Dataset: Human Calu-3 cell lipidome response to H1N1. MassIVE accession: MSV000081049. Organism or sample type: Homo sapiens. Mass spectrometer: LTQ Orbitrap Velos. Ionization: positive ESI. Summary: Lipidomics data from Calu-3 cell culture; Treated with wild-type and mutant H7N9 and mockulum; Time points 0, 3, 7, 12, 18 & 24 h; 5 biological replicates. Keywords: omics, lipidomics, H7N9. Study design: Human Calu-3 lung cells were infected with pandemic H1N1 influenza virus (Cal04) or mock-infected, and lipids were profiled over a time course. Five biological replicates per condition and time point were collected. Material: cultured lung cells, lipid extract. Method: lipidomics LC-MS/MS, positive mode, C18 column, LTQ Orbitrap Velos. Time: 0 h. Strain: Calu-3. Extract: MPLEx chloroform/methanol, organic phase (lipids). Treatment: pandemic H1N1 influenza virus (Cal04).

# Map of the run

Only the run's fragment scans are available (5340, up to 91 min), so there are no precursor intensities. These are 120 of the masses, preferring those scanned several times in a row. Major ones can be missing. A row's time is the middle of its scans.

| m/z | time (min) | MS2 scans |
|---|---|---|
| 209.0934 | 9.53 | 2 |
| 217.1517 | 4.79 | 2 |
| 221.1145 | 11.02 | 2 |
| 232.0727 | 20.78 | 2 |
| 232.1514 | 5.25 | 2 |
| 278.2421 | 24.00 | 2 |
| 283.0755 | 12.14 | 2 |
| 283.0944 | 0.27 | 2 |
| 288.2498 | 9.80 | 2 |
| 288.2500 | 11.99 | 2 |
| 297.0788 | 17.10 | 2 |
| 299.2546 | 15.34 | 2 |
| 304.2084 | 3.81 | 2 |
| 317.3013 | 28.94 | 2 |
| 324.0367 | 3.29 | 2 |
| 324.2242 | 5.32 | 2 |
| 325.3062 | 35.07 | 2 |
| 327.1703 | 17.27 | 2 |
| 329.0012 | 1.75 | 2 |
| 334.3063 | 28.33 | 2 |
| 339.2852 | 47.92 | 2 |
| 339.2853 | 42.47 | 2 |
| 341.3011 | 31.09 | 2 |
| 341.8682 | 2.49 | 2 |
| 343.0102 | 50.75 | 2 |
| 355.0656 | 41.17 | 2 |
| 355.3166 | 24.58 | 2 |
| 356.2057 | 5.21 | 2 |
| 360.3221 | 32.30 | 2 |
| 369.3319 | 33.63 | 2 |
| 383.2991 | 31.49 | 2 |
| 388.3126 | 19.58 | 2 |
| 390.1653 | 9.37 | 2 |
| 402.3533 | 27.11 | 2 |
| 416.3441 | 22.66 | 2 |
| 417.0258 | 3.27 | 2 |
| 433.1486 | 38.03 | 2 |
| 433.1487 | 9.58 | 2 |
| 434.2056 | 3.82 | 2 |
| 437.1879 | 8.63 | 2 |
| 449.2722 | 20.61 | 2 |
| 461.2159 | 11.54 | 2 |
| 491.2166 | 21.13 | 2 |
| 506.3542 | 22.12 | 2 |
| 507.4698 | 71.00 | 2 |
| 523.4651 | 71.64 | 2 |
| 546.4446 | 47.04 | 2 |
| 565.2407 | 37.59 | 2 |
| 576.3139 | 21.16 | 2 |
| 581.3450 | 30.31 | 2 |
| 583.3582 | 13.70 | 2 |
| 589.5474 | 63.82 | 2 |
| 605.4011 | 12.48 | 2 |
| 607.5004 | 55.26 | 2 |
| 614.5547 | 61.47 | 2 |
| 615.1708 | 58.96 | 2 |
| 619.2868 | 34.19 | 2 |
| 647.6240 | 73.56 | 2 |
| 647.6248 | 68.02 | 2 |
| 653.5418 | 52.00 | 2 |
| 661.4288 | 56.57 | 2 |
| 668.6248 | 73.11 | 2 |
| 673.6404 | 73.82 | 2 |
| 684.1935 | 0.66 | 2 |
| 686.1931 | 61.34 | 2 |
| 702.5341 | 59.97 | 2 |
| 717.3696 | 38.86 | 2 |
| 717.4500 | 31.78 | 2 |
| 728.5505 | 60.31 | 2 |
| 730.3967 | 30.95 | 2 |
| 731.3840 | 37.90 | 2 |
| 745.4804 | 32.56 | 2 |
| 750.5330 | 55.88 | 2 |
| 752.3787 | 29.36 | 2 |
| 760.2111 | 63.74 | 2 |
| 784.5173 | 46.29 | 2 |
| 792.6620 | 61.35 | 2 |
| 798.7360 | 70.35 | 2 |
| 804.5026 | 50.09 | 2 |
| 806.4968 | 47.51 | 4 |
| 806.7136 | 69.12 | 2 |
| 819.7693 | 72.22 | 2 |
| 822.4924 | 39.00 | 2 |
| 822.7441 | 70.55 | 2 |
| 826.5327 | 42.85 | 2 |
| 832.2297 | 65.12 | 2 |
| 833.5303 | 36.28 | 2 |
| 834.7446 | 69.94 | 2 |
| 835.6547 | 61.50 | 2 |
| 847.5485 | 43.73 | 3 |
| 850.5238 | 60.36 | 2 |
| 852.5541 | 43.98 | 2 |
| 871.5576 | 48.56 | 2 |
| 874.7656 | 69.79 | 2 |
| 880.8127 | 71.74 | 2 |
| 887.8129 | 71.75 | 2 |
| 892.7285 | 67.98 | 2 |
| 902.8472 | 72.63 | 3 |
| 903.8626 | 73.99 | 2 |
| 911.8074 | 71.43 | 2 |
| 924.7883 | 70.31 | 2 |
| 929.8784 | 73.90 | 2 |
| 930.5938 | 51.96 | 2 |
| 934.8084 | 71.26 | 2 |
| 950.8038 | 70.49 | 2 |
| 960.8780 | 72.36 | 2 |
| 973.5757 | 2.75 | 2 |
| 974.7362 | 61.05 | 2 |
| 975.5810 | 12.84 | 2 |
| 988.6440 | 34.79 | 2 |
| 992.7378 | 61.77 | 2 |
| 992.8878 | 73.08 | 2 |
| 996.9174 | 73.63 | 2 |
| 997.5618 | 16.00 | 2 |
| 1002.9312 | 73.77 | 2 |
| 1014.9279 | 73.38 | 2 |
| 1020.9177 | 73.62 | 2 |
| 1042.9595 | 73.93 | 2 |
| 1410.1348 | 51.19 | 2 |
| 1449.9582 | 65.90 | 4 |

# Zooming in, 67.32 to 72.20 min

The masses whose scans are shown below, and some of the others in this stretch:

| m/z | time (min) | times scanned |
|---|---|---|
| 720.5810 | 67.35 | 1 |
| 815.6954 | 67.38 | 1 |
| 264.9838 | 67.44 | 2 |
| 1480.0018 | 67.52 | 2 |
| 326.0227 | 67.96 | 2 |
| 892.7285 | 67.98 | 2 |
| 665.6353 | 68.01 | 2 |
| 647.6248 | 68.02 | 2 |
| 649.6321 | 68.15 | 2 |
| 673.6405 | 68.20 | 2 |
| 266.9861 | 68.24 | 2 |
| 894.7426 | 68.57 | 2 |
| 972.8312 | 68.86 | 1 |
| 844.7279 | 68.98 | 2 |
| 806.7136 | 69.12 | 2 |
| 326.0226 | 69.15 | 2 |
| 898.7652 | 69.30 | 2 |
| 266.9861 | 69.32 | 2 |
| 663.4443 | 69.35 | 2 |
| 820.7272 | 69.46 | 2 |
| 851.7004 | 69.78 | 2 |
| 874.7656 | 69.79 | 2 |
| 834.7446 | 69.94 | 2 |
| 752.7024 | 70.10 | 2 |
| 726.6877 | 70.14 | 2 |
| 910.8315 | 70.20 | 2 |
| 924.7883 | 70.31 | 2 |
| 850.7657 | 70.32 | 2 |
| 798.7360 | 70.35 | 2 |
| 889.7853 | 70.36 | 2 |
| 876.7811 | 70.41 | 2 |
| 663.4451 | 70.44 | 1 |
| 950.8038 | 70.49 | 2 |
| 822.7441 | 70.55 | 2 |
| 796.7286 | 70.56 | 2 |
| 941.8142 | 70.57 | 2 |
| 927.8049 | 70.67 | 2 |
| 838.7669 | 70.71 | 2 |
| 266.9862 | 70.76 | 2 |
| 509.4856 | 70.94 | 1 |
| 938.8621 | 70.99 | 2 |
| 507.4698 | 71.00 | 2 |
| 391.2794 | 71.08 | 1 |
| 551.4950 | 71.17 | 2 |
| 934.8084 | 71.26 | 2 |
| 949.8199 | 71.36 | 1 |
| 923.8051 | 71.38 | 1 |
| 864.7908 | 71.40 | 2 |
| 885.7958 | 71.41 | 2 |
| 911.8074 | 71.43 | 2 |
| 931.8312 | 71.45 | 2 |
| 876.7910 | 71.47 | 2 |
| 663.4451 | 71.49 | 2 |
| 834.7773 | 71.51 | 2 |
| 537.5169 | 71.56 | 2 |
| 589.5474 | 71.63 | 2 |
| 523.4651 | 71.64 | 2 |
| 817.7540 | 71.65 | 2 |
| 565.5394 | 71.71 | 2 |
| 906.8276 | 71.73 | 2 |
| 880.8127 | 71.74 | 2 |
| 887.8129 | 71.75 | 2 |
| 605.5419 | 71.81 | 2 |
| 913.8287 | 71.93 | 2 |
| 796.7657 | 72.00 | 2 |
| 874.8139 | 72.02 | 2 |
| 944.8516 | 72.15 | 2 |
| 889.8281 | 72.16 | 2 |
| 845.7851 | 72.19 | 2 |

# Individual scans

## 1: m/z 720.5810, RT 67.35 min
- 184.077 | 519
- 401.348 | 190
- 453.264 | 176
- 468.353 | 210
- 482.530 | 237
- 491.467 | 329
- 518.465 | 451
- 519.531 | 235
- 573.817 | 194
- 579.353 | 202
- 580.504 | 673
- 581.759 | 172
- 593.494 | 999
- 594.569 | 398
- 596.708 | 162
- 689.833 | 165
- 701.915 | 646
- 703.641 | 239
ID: Tentative composition C40H81NO7P+. The selected precursor is its M+2 isotope peak.

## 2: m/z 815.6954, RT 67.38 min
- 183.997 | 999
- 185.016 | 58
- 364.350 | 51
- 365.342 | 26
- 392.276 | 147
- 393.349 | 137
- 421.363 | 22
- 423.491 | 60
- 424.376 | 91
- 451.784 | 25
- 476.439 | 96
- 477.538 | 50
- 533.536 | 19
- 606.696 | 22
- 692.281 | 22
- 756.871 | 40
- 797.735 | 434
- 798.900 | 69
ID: Tentative composition C47H96N2O6P+. A better scan would help confirm this. Some main peaks are unassigned, so the spectrum may be mixed.

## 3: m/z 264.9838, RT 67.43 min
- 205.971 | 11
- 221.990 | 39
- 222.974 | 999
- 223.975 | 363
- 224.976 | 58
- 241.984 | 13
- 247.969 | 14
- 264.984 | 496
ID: Reads as inorganic or metal-containing ion.

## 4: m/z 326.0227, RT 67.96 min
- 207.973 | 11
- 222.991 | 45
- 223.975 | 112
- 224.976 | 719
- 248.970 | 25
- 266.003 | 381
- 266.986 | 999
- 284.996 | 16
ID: Reads as inorganic or metal-containing ion.

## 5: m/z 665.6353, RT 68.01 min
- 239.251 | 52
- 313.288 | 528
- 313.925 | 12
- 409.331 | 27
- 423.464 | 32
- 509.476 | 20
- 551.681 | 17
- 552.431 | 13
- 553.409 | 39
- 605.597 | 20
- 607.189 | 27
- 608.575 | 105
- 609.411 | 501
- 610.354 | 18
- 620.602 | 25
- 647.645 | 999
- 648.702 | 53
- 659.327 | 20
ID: Reads as inorganic or metal-containing ion. A better scan would help confirm this.

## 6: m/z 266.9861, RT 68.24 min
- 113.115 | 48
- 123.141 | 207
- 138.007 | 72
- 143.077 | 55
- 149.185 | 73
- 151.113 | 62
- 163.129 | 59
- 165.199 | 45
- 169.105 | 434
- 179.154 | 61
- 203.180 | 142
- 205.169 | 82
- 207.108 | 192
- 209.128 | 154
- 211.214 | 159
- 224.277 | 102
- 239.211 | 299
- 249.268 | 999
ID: Reads as inorganic or metal-containing ion. A better scan would help confirm this.

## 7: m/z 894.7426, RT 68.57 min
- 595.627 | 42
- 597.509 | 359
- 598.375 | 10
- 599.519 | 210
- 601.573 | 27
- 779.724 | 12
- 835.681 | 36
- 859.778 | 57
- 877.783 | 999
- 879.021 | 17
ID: Tentative composition C57H98NO6+. The selected precursor is its M+2 isotope peak.

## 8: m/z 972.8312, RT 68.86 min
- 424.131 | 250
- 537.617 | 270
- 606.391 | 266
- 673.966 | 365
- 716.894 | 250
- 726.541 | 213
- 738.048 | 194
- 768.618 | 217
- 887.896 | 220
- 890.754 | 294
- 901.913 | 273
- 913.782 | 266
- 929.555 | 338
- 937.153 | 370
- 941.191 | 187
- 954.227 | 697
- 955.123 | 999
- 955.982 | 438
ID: Tentative composition C57H115NO8P+. A better scan would help confirm this.

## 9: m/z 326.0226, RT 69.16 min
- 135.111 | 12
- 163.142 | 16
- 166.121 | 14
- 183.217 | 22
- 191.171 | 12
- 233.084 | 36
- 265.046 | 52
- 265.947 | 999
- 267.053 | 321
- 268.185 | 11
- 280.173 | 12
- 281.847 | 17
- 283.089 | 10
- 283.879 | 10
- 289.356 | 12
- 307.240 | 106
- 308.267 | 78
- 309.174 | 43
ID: Reads as inorganic or metal-containing ion. A better scan would help confirm this.

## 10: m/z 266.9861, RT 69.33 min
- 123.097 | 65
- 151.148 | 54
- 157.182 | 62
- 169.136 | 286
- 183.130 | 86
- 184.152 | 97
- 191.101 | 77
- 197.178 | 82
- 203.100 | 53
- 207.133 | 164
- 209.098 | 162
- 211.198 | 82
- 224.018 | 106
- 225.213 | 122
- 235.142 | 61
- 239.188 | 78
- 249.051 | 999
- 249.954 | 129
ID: Reads as inorganic or metal-containing ion. A better scan would help confirm this.

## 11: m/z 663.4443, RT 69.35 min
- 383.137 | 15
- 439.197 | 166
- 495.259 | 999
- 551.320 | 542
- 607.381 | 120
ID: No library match. Formula candidates: C38H63O9+ 0.13. Neutral losses: C4H8 to 607.381.

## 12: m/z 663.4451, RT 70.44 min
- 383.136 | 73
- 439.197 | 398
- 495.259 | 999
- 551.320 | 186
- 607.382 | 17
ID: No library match. Formula candidates: C38H63O9+ 0.33.

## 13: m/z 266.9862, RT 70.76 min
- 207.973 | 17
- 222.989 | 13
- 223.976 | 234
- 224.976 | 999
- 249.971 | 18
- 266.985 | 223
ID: Reads as inorganic or metal-containing ion.

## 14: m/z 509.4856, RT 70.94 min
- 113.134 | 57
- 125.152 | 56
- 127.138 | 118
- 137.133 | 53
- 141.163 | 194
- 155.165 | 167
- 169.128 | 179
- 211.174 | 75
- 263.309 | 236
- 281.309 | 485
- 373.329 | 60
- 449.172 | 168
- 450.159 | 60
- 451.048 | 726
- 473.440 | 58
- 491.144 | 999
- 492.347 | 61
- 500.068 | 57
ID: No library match. Formula: undetermined. By mass alone: 141.163 C10H21+, 137.133 C10H17+.

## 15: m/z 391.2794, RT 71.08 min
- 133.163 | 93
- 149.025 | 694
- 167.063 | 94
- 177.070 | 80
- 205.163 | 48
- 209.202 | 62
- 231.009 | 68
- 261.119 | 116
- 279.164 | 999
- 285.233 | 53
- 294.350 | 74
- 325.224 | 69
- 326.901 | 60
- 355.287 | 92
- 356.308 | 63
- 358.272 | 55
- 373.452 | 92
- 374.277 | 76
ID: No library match. Formula candidates: C23H39N2OS+ 0.09.

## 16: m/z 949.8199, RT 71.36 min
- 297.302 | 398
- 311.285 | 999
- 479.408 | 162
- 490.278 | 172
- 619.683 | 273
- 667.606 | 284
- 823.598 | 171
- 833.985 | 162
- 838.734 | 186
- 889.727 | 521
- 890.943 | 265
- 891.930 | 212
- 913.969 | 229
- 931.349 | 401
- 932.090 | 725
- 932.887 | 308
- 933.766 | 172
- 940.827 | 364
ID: Tentative composition C62H109O6+. A better scan would help confirm this.

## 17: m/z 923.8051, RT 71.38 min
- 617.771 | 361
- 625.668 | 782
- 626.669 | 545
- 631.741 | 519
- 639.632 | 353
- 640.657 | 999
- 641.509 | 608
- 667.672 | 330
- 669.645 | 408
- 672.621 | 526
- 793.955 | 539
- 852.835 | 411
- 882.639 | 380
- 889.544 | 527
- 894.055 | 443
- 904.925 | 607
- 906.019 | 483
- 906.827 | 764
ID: Tentative composition C60H107O6+. A better scan would help confirm this.

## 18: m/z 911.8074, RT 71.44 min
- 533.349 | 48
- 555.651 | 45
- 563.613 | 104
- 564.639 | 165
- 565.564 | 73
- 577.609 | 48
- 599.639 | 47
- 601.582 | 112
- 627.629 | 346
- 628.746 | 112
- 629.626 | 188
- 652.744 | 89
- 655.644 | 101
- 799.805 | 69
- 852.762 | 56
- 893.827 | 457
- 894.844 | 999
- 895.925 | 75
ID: Tentative composition C59H107O6+. A better scan would help confirm this.

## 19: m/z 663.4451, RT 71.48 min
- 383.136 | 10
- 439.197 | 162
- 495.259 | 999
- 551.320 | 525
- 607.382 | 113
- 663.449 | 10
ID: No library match. Formula candidates: C38H63O9+ 0.31. Neutral losses: C4H8 to 607.382.

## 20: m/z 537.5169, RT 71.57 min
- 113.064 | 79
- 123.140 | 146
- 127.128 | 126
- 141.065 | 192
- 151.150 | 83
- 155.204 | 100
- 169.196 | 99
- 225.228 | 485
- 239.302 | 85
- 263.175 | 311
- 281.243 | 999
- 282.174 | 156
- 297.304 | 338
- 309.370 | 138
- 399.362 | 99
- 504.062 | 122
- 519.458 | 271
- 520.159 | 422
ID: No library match. Formula: undetermined. By mass alone: 169.196 C12H25+, 141.065 C6H9N2O2+.

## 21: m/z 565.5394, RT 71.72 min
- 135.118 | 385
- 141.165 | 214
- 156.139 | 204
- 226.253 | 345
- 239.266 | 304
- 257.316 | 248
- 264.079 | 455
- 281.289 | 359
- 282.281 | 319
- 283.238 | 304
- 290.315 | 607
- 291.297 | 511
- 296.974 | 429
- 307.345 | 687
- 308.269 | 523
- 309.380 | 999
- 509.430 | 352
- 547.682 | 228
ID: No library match. Formula: undetermined. By mass alone: 156.139 C9H18NO+, 135.118 C10H15+.

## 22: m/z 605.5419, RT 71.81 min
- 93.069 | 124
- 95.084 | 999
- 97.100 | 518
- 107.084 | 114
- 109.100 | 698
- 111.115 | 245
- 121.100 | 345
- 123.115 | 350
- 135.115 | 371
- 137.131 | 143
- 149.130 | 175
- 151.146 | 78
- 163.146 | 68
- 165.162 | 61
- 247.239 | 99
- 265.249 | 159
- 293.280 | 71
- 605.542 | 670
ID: Tentative composition C39H71O4+. The selected precursor is its M+2 isotope peak.

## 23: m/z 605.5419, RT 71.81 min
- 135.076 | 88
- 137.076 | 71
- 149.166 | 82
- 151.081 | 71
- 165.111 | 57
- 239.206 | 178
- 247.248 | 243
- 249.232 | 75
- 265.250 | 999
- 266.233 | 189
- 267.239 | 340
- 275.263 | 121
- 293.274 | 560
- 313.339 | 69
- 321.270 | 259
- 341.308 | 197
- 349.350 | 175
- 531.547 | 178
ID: Tentative composition C39H71O4+. The selected precursor is its M+2 isotope peak.

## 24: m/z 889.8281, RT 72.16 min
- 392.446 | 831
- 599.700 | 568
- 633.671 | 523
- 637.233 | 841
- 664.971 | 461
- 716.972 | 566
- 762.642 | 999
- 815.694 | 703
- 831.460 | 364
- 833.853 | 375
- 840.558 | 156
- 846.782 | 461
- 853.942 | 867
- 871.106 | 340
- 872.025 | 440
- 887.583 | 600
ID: Tentative composition C57H109O6+. A better scan would help confirm this.

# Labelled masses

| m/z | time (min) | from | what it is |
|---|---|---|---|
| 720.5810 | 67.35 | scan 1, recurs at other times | perhaps an isotope peak of C40H81NO7P+ (perhaps background, or a peak's tail) |
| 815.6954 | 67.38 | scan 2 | tentatively C47H96N2O6P+ (the spectrum may be mixed) |
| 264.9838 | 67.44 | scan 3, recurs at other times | probably an inorganic or metal-containing ion (perhaps background, or a peak's tail) |
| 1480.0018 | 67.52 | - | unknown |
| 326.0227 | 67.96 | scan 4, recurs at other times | probably an inorganic or metal-containing ion (perhaps background, or a peak's tail) |
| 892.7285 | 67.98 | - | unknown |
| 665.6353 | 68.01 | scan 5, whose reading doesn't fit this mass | unknown |
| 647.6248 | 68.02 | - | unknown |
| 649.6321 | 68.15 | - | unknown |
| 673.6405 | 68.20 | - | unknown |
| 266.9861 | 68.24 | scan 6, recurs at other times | probably an inorganic or metal-containing ion (perhaps background, or a peak's tail) |
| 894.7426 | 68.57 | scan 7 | perhaps an isotope peak of C57H98NO6+ |
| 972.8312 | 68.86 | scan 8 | tentatively C57H115NO8P+ |
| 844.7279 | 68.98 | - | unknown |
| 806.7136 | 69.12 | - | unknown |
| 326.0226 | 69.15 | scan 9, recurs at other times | probably an inorganic or metal-containing ion (perhaps background, or a peak's tail) |
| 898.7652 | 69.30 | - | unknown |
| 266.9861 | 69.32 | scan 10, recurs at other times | probably an inorganic or metal-containing ion (perhaps background, or a peak's tail) |
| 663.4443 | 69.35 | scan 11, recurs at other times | unknown (perhaps background, or a peak's tail) |
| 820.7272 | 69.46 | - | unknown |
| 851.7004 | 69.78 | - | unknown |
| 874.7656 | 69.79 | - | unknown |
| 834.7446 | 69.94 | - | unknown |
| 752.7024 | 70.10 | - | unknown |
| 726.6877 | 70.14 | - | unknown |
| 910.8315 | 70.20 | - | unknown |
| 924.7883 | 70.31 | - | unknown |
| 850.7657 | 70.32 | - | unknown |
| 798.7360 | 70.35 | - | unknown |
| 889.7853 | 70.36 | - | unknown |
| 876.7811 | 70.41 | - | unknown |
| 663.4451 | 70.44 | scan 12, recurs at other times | unknown (perhaps background, or a peak's tail) |
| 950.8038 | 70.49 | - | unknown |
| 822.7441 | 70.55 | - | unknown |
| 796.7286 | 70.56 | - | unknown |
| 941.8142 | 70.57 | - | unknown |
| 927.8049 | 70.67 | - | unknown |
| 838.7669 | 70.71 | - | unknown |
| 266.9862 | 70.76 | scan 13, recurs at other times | probably an inorganic or metal-containing ion (perhaps background, or a peak's tail) |
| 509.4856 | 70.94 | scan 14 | unknown |
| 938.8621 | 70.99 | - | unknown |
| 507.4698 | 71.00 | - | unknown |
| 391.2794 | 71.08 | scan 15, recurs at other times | unknown (perhaps background, or a peak's tail) |
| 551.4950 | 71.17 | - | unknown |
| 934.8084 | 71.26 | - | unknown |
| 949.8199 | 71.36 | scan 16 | tentatively C62H109O6+ |
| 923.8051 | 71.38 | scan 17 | tentatively C60H107O6+ |
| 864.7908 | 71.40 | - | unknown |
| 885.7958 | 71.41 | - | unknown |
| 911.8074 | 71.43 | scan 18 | tentatively C59H107O6+ |
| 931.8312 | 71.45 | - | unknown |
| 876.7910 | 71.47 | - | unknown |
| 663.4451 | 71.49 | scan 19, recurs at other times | unknown (perhaps background, or a peak's tail) |
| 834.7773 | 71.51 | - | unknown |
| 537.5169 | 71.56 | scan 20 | unknown |
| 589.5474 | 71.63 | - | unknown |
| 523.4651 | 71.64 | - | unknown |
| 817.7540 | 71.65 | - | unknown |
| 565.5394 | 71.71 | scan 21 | unknown |
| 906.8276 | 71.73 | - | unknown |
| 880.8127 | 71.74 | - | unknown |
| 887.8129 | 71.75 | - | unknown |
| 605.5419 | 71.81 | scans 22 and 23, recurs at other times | perhaps an isotope peak of C39H71O4+ (perhaps background, or a peak's tail) |
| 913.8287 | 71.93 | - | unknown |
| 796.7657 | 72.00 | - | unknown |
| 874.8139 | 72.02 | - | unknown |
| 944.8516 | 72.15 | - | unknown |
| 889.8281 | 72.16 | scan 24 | tentatively C57H109O6+ |
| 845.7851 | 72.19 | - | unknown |